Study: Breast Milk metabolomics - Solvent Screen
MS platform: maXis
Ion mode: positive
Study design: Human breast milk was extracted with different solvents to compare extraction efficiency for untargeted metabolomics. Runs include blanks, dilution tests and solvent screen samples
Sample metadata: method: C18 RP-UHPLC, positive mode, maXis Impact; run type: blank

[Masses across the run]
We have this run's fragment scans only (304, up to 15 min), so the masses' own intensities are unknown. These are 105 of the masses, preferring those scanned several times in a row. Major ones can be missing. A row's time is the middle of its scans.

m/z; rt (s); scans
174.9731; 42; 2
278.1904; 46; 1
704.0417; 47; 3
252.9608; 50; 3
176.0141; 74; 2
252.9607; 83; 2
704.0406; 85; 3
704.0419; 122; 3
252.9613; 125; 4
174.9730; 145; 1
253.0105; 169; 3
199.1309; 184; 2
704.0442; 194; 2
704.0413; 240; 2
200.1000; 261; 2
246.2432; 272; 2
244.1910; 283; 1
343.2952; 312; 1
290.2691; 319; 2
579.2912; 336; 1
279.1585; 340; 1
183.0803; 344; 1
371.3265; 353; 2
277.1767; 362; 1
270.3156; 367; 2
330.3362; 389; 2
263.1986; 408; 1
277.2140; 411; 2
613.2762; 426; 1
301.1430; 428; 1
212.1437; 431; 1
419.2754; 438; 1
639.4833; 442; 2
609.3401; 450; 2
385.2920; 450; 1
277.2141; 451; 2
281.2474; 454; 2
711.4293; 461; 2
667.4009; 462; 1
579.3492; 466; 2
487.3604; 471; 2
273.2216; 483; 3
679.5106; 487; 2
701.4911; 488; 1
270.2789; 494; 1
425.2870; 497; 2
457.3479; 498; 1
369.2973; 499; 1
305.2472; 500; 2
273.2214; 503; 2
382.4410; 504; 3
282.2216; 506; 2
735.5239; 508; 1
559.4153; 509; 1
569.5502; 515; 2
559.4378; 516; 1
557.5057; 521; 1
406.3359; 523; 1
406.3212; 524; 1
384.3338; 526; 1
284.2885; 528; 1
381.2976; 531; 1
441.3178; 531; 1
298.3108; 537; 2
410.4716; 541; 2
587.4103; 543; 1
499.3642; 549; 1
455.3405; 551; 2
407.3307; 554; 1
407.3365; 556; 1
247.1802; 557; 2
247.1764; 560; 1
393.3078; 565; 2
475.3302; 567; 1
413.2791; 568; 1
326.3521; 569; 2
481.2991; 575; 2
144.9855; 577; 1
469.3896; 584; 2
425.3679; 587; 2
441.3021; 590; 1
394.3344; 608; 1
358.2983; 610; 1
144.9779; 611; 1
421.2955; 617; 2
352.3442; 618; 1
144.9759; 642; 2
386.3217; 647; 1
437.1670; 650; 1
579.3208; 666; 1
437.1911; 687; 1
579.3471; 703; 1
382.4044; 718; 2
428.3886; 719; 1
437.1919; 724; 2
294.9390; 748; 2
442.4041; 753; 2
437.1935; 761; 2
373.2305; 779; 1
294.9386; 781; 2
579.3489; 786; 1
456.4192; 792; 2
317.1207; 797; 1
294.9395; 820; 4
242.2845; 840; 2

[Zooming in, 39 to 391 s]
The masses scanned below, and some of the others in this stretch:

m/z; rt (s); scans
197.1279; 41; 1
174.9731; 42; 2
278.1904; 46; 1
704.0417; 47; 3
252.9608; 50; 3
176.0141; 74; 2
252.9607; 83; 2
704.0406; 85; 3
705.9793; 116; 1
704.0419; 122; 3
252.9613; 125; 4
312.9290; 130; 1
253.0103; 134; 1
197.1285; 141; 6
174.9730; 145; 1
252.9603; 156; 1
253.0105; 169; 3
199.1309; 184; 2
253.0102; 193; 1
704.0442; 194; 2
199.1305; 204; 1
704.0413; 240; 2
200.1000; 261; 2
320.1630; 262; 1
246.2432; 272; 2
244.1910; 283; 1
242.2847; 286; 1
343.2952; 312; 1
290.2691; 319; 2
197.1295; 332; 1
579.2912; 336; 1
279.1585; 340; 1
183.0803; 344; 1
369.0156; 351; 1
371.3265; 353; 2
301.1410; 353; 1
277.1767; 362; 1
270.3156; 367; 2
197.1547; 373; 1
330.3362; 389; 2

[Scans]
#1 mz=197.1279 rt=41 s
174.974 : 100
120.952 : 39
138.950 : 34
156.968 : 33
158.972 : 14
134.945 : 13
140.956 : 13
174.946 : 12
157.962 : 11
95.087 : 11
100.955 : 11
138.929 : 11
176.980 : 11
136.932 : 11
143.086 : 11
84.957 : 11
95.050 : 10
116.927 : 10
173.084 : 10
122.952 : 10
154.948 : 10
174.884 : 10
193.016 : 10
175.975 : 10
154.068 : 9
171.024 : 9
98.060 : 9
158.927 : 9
Fragments with one fitting formula: 95.050 C6H7O+.

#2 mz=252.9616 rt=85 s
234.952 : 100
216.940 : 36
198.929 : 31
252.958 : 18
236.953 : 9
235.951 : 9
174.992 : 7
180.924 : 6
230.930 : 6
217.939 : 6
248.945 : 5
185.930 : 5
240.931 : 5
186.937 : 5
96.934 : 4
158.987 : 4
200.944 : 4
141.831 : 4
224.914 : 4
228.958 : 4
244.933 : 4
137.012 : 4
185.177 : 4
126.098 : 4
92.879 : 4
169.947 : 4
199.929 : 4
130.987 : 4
Likely inorganic or metal-containing ion.

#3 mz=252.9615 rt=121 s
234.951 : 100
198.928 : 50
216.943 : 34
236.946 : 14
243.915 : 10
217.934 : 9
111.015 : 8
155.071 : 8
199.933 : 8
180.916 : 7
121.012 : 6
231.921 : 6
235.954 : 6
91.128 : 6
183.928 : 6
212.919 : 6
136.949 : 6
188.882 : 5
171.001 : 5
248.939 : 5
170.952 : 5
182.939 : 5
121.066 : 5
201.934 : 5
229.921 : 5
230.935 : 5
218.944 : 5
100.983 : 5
Likely inorganic or metal-containing ion. A better scan would help confirm this.

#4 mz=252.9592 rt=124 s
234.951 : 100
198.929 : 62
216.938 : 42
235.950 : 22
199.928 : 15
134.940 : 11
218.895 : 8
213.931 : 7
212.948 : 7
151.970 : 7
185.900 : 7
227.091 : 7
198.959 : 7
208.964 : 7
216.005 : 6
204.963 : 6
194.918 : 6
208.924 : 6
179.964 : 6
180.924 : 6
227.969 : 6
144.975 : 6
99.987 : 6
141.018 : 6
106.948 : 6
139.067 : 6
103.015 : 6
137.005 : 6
Likely inorganic or metal-containing ion. A better scan would help confirm this.

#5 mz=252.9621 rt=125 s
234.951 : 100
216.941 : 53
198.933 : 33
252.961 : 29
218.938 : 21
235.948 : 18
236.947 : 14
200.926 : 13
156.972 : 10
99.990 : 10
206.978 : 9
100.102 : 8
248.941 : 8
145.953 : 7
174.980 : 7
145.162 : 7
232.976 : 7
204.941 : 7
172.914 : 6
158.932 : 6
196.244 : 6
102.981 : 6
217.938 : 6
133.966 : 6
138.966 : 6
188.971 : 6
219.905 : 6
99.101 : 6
Likely inorganic or metal-containing ion. A better scan would help confirm this.

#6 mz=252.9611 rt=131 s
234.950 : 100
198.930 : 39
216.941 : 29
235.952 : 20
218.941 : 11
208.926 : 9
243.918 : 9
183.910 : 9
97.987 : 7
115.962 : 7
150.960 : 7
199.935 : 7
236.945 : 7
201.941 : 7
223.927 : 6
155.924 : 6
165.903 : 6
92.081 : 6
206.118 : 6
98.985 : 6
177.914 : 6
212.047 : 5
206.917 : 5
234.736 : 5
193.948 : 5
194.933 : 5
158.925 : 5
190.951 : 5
Likely inorganic or metal-containing ion. A better scan would help confirm this.

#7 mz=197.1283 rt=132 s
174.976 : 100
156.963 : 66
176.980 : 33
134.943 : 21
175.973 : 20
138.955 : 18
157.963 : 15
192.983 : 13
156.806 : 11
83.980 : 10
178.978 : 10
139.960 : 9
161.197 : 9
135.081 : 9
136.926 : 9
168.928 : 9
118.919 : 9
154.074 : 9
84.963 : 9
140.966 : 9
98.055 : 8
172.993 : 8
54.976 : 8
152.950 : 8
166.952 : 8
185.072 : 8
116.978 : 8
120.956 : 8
Unknown.

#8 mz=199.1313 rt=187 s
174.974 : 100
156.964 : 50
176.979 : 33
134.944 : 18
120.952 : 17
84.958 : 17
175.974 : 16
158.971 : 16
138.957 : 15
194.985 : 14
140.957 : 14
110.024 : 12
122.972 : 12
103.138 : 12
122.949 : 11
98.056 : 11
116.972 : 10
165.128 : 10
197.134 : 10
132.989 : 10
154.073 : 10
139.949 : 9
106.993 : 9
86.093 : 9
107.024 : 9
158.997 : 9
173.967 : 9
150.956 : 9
Unknown.

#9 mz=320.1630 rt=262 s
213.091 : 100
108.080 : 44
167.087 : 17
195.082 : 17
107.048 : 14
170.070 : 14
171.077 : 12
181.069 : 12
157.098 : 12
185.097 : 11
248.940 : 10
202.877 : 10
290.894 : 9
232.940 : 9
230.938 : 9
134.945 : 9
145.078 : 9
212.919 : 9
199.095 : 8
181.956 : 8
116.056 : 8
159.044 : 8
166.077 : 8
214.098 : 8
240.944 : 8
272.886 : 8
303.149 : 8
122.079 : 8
Candidate ion formulas, none certain: C13H26N3O4S+, score 0.08.

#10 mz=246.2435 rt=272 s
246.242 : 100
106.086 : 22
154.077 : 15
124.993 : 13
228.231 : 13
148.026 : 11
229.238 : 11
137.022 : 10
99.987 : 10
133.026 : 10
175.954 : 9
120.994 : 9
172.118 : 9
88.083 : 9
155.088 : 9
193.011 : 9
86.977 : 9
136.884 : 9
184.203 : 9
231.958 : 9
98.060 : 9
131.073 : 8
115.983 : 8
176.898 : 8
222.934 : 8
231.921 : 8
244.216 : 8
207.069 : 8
Ion formula probably C14H32NO2+.

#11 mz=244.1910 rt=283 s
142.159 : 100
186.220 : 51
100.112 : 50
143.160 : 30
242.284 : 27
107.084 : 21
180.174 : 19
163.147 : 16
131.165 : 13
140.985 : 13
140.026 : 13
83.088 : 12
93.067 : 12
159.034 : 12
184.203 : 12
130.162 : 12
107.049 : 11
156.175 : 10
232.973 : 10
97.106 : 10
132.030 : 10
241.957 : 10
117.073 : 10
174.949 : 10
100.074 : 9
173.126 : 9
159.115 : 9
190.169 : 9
Ion formula probably C13H26NO3+. Much of the strong signal is not assigned to this ion.

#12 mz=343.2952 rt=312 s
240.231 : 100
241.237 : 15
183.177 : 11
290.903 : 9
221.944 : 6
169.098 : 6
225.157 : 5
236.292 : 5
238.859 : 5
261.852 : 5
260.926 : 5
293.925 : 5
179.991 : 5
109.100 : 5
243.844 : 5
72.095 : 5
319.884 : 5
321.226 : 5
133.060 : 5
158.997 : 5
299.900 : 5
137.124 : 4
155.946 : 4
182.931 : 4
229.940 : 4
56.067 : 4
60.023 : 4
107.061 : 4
Ion formula C19H39N2O3+; adduct and structure open. Likely class: Carboxylic acids and derivatives.
Peak formulas, by exact mass: 107.061 C6H7N2+; 109.100 C8H13+; 133.060 C4H9N2O3+; 169.098 C8H13N2O2+; 240.231 C15H30NO+ loss of C4H9NO2

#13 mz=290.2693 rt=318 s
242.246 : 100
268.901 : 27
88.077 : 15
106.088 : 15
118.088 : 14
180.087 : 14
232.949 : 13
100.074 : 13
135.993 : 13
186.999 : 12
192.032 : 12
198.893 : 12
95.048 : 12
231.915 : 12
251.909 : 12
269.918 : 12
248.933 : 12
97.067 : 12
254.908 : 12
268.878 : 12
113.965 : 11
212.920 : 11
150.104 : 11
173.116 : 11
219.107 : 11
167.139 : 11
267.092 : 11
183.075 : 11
Ion formula probably C16H36NO3+. Much of the strong signal is not assigned to this ion.

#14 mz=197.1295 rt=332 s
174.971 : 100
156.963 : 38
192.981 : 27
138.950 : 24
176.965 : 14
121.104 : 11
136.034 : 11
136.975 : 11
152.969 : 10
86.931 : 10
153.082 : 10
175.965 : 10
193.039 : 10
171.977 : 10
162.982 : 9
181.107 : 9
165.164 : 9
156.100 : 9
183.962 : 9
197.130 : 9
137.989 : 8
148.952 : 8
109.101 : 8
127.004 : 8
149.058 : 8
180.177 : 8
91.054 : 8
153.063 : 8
Fragments with one fitting formula: 91.054 C7H7+.

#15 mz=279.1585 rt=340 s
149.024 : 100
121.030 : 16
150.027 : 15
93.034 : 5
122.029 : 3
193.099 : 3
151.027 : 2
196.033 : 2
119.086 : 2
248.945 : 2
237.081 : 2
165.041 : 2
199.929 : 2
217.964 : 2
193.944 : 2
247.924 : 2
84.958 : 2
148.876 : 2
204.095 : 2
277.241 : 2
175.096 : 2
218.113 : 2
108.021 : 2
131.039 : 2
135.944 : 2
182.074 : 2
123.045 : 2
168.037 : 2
Likely formula C16H22O4 ([M+H]+, ion C16H23O4+). Likely class: Benzene and substituted derivatives.
Peak formulas, by exact mass: 93.034 C6H5O+ loss of C10H18O3; 121.030 C7H5O2+ loss of C9H18O2; 149.024 C8H5O3+ loss of C8H18O

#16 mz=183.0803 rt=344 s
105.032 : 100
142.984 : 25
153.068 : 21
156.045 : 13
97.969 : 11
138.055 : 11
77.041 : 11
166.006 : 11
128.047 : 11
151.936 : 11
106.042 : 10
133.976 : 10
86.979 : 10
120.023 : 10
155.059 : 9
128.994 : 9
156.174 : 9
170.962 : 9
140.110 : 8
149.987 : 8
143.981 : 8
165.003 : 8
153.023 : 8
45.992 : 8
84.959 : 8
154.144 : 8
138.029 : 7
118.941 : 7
Tentatively Benzophenone, O=C(c1ccccc1)c1ccccc1 (C13H10O, [M+H]+). Much of the strong signal is not assigned to this ion.

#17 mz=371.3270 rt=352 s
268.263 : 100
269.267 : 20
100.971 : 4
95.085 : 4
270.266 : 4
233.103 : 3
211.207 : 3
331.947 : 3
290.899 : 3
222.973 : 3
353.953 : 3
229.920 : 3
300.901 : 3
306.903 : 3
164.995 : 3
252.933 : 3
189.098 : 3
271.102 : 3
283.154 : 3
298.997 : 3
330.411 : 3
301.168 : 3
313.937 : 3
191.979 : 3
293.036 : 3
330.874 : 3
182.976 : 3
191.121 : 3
Ion formula C21H43N2O3+; adduct and structure open. A better scan would help confirm this.
Peak formulas, by exact mass: 268.263 C17H34NO+ loss of C4H9NO2

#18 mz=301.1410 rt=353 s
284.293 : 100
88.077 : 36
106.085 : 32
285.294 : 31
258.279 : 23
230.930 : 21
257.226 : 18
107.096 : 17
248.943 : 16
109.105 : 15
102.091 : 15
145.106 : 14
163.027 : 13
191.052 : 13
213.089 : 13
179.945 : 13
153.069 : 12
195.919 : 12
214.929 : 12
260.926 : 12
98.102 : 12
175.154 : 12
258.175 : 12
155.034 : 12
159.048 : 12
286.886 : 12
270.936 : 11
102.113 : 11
Fragments with one fitting formula: 106.085 C4H12NO2+, 88.077 C4H10NO+.

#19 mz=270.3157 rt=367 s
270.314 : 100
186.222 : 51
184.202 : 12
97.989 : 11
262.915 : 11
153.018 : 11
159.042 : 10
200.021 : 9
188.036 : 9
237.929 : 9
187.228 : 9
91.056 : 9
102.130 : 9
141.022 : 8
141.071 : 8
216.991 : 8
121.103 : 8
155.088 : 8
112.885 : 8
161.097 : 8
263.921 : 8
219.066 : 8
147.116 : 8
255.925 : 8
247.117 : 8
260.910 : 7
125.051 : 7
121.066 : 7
Ion formula probably C18H40N+.

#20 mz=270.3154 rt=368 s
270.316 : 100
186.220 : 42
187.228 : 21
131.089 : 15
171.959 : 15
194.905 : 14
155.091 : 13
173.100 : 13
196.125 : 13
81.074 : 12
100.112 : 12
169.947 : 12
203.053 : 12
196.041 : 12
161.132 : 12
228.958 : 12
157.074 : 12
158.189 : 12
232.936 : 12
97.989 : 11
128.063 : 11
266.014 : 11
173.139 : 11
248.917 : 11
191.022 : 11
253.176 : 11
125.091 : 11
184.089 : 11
Ion formula probably C18H40N+. Much of the strong signal is not assigned to this ion.

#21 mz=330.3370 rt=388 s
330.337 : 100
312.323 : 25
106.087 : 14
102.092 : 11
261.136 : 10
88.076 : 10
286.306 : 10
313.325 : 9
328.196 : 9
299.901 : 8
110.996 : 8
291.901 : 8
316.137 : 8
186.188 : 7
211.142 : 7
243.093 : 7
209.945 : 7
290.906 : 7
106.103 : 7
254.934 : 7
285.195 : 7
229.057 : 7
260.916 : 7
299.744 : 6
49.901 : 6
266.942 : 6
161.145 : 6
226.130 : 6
Ion formula probably C20H44NO2+.

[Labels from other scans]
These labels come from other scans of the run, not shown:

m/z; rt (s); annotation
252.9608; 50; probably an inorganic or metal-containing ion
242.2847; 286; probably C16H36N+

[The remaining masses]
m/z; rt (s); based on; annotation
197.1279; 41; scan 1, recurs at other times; not assigned (perhaps background, or a peak's tail)
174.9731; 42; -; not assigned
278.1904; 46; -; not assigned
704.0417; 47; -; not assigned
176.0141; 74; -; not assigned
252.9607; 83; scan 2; probably an inorganic or metal-containing ion
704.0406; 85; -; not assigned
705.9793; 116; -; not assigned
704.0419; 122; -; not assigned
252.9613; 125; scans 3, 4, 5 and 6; probably an inorganic or metal-containing ion
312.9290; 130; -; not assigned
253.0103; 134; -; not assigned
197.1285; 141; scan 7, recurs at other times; not assigned (perhaps background, or a peak's tail)
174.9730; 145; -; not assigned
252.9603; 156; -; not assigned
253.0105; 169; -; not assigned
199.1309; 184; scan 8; not assigned
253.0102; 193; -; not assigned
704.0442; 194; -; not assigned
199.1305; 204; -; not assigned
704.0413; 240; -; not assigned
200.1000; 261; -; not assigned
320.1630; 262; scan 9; not assigned
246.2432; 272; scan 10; tentatively C14H32NO2+
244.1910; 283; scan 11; tentatively C13H26NO3+ (the spectrum may be mixed)
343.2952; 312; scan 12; C19H39N2O3+
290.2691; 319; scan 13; tentatively C16H36NO3+ (the spectrum may be mixed)
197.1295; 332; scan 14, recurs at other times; not assigned (perhaps background, or a peak's tail)
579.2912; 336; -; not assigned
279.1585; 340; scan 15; probably C16H22O4 [M+H]+
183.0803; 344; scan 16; tentatively Benzophenone, C13H10O [M+H]+ (the spectrum may be mixed), usually a lab contaminant
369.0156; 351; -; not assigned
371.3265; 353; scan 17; probably C21H43N2O3+
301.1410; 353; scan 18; not assigned
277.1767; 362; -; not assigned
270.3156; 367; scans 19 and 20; tentatively C18H40N+
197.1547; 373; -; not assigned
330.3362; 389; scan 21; tentatively C20H44NO2+